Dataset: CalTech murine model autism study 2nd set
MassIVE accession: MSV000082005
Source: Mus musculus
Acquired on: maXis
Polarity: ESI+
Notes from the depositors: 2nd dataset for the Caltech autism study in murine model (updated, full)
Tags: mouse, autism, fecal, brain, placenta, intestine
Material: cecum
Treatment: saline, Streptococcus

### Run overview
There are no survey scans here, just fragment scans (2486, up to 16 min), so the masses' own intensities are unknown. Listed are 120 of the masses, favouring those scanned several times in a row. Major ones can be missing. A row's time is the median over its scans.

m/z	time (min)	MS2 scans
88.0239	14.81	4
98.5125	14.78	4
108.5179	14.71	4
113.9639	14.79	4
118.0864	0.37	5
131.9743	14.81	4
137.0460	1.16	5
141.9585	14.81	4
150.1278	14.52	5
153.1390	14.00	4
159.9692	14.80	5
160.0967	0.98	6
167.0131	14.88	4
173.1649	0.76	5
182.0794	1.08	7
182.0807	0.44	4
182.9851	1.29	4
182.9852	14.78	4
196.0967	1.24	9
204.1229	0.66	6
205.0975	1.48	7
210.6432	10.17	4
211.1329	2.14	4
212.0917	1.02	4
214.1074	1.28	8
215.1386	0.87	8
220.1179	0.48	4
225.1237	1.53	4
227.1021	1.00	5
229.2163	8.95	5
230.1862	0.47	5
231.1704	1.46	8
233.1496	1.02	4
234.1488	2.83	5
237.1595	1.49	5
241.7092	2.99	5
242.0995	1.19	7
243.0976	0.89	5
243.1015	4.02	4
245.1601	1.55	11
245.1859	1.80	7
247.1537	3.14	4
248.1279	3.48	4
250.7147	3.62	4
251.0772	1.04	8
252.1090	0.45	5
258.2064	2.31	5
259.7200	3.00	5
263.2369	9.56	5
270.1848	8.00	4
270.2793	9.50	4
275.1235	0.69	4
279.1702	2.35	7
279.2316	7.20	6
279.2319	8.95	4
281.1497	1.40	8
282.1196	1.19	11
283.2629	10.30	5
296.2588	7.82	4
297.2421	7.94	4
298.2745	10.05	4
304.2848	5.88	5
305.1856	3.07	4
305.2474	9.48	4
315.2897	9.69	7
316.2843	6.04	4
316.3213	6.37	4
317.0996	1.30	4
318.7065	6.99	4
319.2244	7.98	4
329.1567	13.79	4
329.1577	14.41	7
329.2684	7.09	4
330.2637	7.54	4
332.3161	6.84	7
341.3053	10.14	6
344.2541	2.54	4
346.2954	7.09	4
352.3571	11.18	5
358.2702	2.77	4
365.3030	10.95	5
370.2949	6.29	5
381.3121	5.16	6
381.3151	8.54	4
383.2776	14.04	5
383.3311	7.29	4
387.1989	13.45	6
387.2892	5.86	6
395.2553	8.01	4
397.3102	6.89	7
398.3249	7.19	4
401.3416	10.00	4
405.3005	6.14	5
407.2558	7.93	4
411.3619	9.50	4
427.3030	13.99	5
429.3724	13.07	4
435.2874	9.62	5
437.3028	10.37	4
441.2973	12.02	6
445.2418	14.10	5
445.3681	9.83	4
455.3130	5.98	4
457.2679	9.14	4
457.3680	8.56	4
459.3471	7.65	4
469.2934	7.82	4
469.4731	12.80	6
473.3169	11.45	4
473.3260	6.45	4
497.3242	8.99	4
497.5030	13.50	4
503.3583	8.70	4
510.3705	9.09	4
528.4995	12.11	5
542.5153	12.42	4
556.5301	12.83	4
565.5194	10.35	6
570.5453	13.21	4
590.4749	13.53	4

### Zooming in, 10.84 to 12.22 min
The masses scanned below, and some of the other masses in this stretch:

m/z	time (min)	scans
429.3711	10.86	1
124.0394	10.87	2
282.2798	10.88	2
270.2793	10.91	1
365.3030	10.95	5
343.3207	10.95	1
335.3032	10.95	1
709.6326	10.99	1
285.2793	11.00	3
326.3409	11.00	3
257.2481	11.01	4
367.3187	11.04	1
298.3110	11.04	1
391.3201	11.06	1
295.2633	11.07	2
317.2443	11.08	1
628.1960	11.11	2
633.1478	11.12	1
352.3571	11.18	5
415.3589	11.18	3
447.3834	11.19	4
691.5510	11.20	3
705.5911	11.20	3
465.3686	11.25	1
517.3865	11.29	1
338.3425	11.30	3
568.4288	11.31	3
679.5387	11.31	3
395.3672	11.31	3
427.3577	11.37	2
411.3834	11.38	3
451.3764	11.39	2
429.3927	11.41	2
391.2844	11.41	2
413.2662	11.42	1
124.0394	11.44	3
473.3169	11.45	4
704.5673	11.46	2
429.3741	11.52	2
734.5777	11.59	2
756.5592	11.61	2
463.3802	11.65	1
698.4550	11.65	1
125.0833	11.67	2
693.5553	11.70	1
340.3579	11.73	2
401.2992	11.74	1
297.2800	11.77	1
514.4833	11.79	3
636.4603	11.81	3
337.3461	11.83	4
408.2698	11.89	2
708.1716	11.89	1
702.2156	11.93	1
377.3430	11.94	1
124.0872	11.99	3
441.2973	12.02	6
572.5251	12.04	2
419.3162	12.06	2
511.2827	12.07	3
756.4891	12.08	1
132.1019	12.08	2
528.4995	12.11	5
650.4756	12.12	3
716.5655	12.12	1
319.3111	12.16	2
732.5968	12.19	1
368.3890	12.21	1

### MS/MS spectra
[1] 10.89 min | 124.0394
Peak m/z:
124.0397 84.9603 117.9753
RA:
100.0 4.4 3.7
Tentative composition C6H6NO2+. A better scan would help confirm this.

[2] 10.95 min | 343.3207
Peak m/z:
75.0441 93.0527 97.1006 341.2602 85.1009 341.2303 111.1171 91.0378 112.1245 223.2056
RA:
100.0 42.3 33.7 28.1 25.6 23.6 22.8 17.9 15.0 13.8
Tentatively the lipid MG O-18:1 (C21H42O3, [M+H]+).
Assigned peaks: 111.1171 = C8H15+; 97.1006 = C7H13+; 85.1009 = C6H13+; 75.0441 = C3H7O2+

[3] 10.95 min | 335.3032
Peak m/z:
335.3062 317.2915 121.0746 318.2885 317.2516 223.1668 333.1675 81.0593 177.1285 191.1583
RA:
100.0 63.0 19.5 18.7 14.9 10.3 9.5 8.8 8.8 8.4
Neutral losses: H2O to 317.2915.

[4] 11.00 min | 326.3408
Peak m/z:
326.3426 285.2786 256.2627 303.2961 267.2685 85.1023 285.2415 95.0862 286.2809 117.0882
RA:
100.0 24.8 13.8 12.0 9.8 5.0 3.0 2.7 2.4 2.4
Ion formula C21H44NO+; adduct and structure open. A better scan would help confirm this.

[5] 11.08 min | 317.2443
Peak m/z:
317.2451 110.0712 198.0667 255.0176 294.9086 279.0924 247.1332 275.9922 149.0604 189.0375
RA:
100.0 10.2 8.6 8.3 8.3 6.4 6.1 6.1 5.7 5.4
Ion formula C19H34NaO2+; adduct and structure open. Another ion of the same compound would help confirm this.

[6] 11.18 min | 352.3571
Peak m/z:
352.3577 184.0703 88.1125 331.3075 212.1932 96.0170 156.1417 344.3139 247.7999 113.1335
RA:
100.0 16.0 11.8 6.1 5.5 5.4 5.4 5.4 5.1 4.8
Low-mass fragments fit 113.1335 C8H17+, 88.1125 C5H14N+.

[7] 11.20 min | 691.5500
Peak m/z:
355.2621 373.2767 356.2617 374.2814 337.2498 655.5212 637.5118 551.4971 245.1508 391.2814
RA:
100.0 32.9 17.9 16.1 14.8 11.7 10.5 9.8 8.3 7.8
Tentative composition C42H75O7+. A better scan would help confirm this.
Assigned peaks: 373.2767 = C24H37O3+; 355.2621 = C24H35O2+

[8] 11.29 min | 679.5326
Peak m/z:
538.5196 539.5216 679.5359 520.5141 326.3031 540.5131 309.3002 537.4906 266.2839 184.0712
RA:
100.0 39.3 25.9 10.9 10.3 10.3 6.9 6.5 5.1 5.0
Tentatively the lipid PE-Cer 34:0;O3 (C36H75N2O7P, [M+H]+).
Assigned peaks: 679.5359 = C36H76N2O7P+ (precursor); 538.5196 = C34H68NO3+ (loss of C2H8NO4P); 266.2839 = C18H36N+

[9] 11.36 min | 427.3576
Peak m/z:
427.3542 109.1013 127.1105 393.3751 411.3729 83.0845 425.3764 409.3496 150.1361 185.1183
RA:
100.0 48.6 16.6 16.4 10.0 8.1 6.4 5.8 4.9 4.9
Ion formula C29H47O2+; adduct and structure open.
Possible structures for C29H46O2 [M+H]+ (probability): CC(=CCCC(C)C1CCC2C3CC=C4C(C)(C)C(=O)CCC4(C)C3CCC12C)CO 0.11; CC(C)C(=O)CCC(C)C1CC=C2C3=C(CCC21C)C1(C)CCC(O)C(C)(C)C1CC3 0.09; CC(=O)OC1=CCC2(C)C(=C1)CCC1C2CCC2(C)C(C(C)CCCC(C)C)CCC12 0.03; not listed 0.77
Assigned peaks: 427.3542 = C29H47O2+ (precursor); 409.3496 = C29H45O+ (loss of H2O); 109.1013 = C8H13+; 83.0845 = C6H11+

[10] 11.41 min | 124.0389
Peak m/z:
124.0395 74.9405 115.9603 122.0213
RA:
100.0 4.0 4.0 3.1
Ion formula C6H6NO2+; adduct and structure open. A better scan would help confirm this.

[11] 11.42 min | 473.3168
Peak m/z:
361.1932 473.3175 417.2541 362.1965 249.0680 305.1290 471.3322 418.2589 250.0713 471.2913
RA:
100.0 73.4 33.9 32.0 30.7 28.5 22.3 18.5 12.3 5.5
Likely formula C29H45O3P ([M+H]+, ion C29H46O3P+).
Possible structures for C29H45O3P [M+H]+ (probability): CC(C)(C)c1ccc(OP(C)(=O)Oc2ccc(C(C)(C)C)cc2C(C)(C)C)c(C(C)(C)C)c1 0.25; bis(2,4-ditert-butylphenyl) methyl phosphite, COP(Oc1ccc(C(C)(C)C)cc1C(C)(C)C)Oc1ccc(C(C)(C)C)cc1C(C)(C)C 0.14; Cc1cc(C(C)(C)C)c(OP(O)Oc2ccc(C(C)(C)C)cc2C(C)(C)C)c(C(C)(C)C)c1 0.11; not listed 0.50
Assigned peaks: 473.3175 = C29H46O3P+ (precursor); 417.2541 = C25H38O3P+ (loss of C4H8); 361.1932 = C21H30O3P+ (loss of C8H16); 305.1290 = C17H22O3P+ (loss of C12H24); 249.0680 = C13H14O3P+

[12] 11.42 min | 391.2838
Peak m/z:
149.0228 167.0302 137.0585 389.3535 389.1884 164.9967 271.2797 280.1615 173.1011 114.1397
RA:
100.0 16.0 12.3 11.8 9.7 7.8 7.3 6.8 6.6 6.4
Likely formula C24H38O4 ([M+H]+, ion C24H39O4+).
Assigned peaks: 149.0228 = C8H5O3+

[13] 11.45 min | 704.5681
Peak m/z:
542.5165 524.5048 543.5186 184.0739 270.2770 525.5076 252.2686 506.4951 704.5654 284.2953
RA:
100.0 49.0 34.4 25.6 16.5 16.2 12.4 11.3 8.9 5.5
Likely formula C39H77NO9 ([M+H]+, ion C39H78NO9+). Class: Sphingolipids.
Assigned peaks: 704.5654 = C39H78NO9+ (precursor); 542.5165 = C33H68NO4+ (loss of C6H10O5); 524.5048 = C33H66NO3+ (loss of C6H12O6); 506.4951 = C33H64NO2+ (loss of C6H14O7); 284.2953 = C18H38NO+; 252.2686 = C17H34N+

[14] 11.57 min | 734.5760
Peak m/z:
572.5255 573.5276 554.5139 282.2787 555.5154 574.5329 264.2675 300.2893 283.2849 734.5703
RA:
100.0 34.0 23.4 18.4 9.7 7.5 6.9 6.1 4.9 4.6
Likely formula C40H79NO10 ([M+H]+, ion C40H80NO10+). Class: Sphingolipids.
Assigned peaks: 734.5703 = C40H80NO10+ (precursor); 572.5255 = C34H70NO5+ (loss of C6H10O5); 554.5139 = C34H68NO4+ (loss of C6H12O6); 300.2893 = C18H38NO2+; 282.2787 = C18H36NO+; 264.2675 = C18H34N+

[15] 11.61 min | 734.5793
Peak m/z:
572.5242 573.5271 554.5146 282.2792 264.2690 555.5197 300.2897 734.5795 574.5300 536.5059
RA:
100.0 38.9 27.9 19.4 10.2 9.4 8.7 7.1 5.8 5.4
Likely formula C40H79NO10 ([M+H]+, ion C40H80NO10+). Class: Sphingolipids.
Assigned peaks: 734.5795 = C40H80NO10+ (precursor); 572.5242 = C34H70NO5+ (loss of C6H10O5); 554.5146 = C34H68NO4+ (loss of C6H12O6); 536.5059 = C34H66NO3+ (loss of C6H14O7); 300.2897 = C18H38NO2+; 282.2792 = C18H36NO+; 264.2690 = C18H34N+

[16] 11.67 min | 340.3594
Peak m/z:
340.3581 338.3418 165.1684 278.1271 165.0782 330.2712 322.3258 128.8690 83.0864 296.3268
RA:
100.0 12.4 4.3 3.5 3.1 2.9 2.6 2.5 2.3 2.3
Low-mass fragments fit 83.0864 C6H11+.

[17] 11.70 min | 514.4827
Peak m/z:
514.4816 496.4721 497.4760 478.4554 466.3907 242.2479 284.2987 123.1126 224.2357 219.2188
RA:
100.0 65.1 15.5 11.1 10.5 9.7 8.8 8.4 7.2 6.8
Tentatively the lipid Cer 31:0;O3 (C31H63NO4, [M+H]+).

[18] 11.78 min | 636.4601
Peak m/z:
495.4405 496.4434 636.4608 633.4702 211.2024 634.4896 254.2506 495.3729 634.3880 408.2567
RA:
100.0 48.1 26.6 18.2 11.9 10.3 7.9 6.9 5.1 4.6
phosphatidylethanolamine; PE 28:0; C33H66NO8P; [M+H]+.
Assigned peaks: 636.4608 = C33H67NO8P+ (precursor); 495.4405 = C31H59O4+ (loss of C2H8NO4P)

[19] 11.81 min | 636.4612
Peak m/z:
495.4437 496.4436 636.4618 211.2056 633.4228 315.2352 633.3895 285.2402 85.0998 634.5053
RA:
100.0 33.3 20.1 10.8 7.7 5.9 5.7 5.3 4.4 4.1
Level 3: PE 28:0 | C33H66NO8P | [M+H]+.
Assigned peaks: 636.4618 = C33H67NO8P+ (precursor); 495.4437 = C31H59O4+ (loss of C2H8NO4P); 211.2056 = C14H27O+

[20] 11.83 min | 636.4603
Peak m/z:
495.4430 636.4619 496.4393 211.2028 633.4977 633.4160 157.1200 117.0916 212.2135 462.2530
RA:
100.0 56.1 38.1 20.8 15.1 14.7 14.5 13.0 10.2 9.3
[M+H]+ of PE 28:0, C33H66NO8P (rule-based lipid annotation).
Assigned peaks: 636.4619 = C33H67NO8P+ (precursor); 496.4393 = C30H58NO4+ (loss of C3H9O4P); 495.4430 = C31H59O4+ (loss of C2H8NO4P); 117.0916 = C6H13O2+

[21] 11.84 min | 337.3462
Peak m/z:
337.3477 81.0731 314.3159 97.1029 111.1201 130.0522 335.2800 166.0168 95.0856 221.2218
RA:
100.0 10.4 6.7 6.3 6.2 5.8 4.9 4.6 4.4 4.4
Tentative composition C23H45O+. Another ion of the same compound would help confirm this.

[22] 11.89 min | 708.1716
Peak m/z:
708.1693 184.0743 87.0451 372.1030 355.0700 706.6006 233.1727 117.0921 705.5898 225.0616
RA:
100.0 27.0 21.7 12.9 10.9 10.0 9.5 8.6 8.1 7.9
Low-mass fragments fit 117.0921 C6H13O2+, 87.0451 C4H7O2+.

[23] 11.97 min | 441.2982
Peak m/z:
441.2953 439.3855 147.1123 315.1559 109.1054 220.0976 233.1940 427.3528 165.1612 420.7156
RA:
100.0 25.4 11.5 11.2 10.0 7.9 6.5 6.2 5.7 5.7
Tentative composition C26H42NaO4+. A better scan would help confirm this.

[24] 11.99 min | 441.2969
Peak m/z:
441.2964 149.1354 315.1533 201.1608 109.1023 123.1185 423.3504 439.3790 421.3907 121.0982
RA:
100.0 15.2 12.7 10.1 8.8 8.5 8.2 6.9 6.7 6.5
Tentative composition C26H42NaO4+. A better scan would help confirm this.

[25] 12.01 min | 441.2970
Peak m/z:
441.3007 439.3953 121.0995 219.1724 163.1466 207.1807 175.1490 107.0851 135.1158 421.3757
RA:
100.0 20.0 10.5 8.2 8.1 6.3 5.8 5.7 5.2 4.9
Tentative composition C28H41O4+. A better scan would help confirm this.

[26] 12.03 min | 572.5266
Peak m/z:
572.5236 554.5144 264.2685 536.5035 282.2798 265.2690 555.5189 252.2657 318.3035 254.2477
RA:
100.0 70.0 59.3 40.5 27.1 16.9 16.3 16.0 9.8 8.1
Likely formula C34H69NO5 ([M+H]+, ion C34H70NO5+).
Assigned peaks: 572.5236 = C34H70NO5+ (precursor); 554.5144 = C34H68NO4+ (loss of H2O); 536.5035 = C34H66NO3+ (loss of 2 H2O); 282.2798 = C18H36NO+; 264.2685 = C18H34N+; 254.2477 = C16H32NO+

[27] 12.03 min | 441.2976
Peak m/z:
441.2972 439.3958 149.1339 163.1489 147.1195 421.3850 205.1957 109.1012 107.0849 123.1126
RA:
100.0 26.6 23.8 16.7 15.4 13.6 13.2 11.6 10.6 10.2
Tentative composition C28H41O4+. A better scan would help confirm this.

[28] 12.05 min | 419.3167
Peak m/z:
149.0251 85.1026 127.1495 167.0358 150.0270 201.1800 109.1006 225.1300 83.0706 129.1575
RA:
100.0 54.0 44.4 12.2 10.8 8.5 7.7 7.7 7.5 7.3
Ion formula C26H43O4+; adduct and structure open. A better scan would help confirm this. Much of the strong signal is not assigned to this ion.

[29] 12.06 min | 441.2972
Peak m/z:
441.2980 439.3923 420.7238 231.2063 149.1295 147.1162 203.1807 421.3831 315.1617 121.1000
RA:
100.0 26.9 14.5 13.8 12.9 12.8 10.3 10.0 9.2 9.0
Tentative composition C26H42NaO4+. A better scan would help confirm this.

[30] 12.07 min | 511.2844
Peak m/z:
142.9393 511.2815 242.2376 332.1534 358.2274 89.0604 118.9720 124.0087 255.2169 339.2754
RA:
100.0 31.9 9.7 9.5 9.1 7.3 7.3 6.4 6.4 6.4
Low-mass fragments fit 89.0604 C4H9O2+.

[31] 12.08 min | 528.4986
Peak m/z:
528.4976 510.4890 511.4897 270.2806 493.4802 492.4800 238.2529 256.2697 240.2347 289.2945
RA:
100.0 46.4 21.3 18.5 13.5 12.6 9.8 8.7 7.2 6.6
Likely formula C32H65NO4 ([M+H]+, ion C32H66NO4+). Class: Sphingolipids.
Assigned peaks: 528.4976 = C32H66NO4+ (precursor); 510.4890 = C32H64NO3+ (loss of H2O); 492.4800 = C32H62NO2+ (loss of 2 H2O); 270.2806 = C17H36NO+; 238.2529 = C16H32N+

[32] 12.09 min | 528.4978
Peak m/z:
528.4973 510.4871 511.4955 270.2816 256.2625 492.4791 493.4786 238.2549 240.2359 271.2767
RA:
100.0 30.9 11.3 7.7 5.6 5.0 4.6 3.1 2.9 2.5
Likely formula C32H65NO4 ([M+H]+, ion C32H66NO4+). Class: Sphingolipids.
Assigned peaks: 528.4973 = C32H66NO4+ (precursor); 510.4871 = C32H64NO3+ (loss of H2O); 492.4791 = C32H62NO2+ (loss of 2 H2O); 270.2816 = C17H36NO+; 256.2625 = C16H34NO+; 238.2549 = C16H32N+

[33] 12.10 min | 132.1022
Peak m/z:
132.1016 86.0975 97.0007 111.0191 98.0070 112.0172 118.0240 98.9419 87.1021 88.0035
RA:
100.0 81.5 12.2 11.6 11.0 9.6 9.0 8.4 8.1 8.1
Tentatively Leucine, CC(C)CC(N)C(=O)O or a related isomer (C6H13NO2, [M+H]+). Class: Carboxylic acids and derivatives. A better scan would help confirm this.
Assigned peaks: 132.1016 = C6H14NO2+ (precursor); 86.0975 = C5H12N+ (loss of CH2O2)

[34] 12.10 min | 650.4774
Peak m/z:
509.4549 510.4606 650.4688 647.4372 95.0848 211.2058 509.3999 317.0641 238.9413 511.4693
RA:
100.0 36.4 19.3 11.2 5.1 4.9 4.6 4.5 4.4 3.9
PE 29:0, C34H68NO8P, [M+H]+; phosphatidylethanolamine by its class-specific fragments. Sum composition; the individual chains are not resolved.
Assigned peaks: 509.4549 = C32H61O4+ (loss of C2H8NO4P); 509.3999 = C27H58O6P+ (loss of C7H11NO2); 211.2058 = C14H27O+; 95.0848 = C7H11+

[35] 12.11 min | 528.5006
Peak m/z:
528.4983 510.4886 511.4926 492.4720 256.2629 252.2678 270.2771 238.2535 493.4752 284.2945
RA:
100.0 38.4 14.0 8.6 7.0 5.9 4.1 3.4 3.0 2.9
Likely formula C32H65NO4 ([M+H]+, ion C32H66NO4+). Class: Sphingolipids.
Assigned peaks: 528.4983 = C32H66NO4+ (precursor); 510.4886 = C32H64NO3+ (loss of H2O); 284.2945 = C18H38NO+; 256.2629 = C16H34NO+; 252.2678 = C17H34N+; 238.2535 = C16H32N+

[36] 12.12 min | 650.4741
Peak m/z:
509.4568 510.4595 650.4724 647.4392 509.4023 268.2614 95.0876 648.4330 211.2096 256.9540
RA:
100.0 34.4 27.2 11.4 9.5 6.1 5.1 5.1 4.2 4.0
phosphatidylethanolamine; PE 29:0; C34H68NO8P; [M+H]+.
Assigned peaks: 650.4724 = C34H69NO8P+ (precursor); 509.4568 = C32H61O4+ (loss of C2H8NO4P)

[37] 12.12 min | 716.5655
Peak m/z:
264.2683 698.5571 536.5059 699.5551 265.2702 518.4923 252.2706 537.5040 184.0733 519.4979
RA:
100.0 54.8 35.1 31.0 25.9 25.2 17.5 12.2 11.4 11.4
Level 3: C40H77NO9 | [M+H]+ | HexCer 34:1;O3 or isomer. Compound class: hexosylceramide.
Assigned peaks: 536.5059 = C34H66NO3+ (loss of C6H12O6); 518.4923 = C34H64NO2+ (loss of C6H14O7); 264.2683 = C18H34N+; 252.2706 = C17H34N+

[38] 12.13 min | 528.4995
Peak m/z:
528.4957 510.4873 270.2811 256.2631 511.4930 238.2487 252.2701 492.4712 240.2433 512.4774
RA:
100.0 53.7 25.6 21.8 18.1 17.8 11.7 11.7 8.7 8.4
Likely the lipid Cer 32:0;O3 (C32H65NO4, [M+H]+).
Assigned peaks: 528.4957 = C32H66NO4+ (precursor); 510.4873 = C32H64NO3+ (loss of H2O); 270.2811 = C17H36NO+; 256.2631 = C16H34NO+; 252.2701 = C17H34N+

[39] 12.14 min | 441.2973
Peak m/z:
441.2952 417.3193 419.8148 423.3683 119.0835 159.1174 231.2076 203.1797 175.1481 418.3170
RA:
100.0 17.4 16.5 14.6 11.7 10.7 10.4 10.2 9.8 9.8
Tentative composition C26H42NaO4+. A better scan would help confirm this.

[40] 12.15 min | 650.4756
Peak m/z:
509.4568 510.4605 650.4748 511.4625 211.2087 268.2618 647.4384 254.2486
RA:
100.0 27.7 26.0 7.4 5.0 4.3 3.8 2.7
Level 3: PE 29:0 | C34H68NO8P | [M+H]+.
Assigned peaks: 650.4748 = C34H69NO8P+ (precursor); 509.4568 = C32H61O4+ (loss of C2H8NO4P); 268.2618 = C17H34NO+

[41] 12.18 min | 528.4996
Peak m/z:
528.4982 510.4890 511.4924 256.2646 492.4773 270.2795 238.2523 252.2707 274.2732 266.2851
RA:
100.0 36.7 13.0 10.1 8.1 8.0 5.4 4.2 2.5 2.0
Likely formula C32H65NO4 ([M+H]+, ion C32H66NO4+). Class: Sphingolipids.
Assigned peaks: 528.4982 = C32H66NO4+ (precursor); 510.4890 = C32H64NO3+ (loss of H2O); 492.4773 = C32H62NO2+ (loss of 2 H2O); 274.2732 = C16H36NO2+; 270.2795 = C17H36NO+; 266.2851 = C18H36N+; 256.2646 = C16H34NO+; 252.2707 = C17H34N+; 238.2523 = C16H32N+

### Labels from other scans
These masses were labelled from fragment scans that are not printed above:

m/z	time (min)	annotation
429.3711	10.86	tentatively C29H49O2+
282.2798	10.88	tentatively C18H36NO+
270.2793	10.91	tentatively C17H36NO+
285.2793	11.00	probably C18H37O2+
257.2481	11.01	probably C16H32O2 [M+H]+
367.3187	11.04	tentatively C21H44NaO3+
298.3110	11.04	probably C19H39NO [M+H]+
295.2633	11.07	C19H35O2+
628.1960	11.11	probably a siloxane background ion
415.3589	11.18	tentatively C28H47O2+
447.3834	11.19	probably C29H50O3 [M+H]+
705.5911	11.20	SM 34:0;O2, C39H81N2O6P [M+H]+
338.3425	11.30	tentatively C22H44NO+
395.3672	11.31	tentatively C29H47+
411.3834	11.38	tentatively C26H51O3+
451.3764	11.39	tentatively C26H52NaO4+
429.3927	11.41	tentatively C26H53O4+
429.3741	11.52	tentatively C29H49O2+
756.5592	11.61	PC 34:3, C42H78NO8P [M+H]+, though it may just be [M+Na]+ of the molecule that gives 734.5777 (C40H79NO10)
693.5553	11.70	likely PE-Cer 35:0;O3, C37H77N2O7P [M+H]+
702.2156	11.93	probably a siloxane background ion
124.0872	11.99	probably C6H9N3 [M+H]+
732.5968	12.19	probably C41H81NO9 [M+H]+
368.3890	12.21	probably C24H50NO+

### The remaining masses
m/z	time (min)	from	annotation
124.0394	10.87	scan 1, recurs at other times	tentatively C6H6NO2+ (perhaps background, or a peak's tail)
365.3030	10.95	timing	probably [M+Na]+ of the molecule that gives 343.3207 (tentatively MG O-18:1)
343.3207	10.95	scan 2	tentatively MG O-18:1, C21H42O3 [M+H]+
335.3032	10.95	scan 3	not assigned
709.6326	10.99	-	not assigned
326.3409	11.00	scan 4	probably C21H44NO+
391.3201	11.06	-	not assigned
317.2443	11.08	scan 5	probably C19H34NaO2+
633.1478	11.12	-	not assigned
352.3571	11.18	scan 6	not assigned
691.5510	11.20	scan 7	tentatively C42H75O7+
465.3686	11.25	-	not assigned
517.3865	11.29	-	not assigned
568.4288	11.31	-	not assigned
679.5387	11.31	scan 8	tentatively PE-Cer 34:0;O3, C36H75N2O7P [M+H]+
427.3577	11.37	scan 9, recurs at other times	C29H47O2+ (perhaps background, or a peak's tail)
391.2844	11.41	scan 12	probably C24H38O4 [M+H]+
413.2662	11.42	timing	probably [M+Na]+ of the molecule that gives 391.2844 (C24H38O4)
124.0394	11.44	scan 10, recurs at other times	probably C6H6NO2+ (perhaps background, or a peak's tail)
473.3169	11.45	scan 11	probably C29H45O3P [M+H]+
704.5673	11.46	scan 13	probably C39H77NO9 [M+H]+
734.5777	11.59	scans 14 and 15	probably C40H79NO10 [M+H]+
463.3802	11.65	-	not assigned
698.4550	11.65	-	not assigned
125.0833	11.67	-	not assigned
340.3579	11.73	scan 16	not assigned
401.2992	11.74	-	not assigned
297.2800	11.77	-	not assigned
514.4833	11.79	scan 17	tentatively Cer 31:0;O3, C31H63NO4 [M+H]+
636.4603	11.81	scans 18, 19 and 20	PE 28:0, C33H66NO8P [M+H]+
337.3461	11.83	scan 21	tentatively C23H45O+
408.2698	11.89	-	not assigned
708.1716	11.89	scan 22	not assigned
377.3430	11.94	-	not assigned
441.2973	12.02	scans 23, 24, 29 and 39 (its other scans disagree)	tentatively C26H42NaO4+
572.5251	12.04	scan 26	probably C34H69NO5 [M+H]+
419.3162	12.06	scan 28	probably C26H43O4+ (the spectrum may be mixed)
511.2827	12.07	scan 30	not assigned
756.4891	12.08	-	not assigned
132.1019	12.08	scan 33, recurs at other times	tentatively Leucine or an isomer, C6H13NO2 [M+H]+ (perhaps background, or a peak's tail)
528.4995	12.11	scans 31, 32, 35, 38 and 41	likely Cer 32:0;O3, C32H65NO4 [M+H]+
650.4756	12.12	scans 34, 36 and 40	PE 29:0, C34H68NO8P [M+H]+
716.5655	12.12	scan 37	tentatively HexCer 34:1;O3 or an isomer, C40H77NO9 [M+H]+
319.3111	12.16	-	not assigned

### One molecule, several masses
- At 10.95 min, 2 masses probably come from one molecule, tentatively MG O-18:1 (C21H42O3): 343.3207 [M+H]+ and 365.3030 [M+Na]+.
- At 11.41 min, 2 masses probably come from one molecule, C24H38O4: 391.2844 [M+H]+ and 413.2662 [M+Na]+.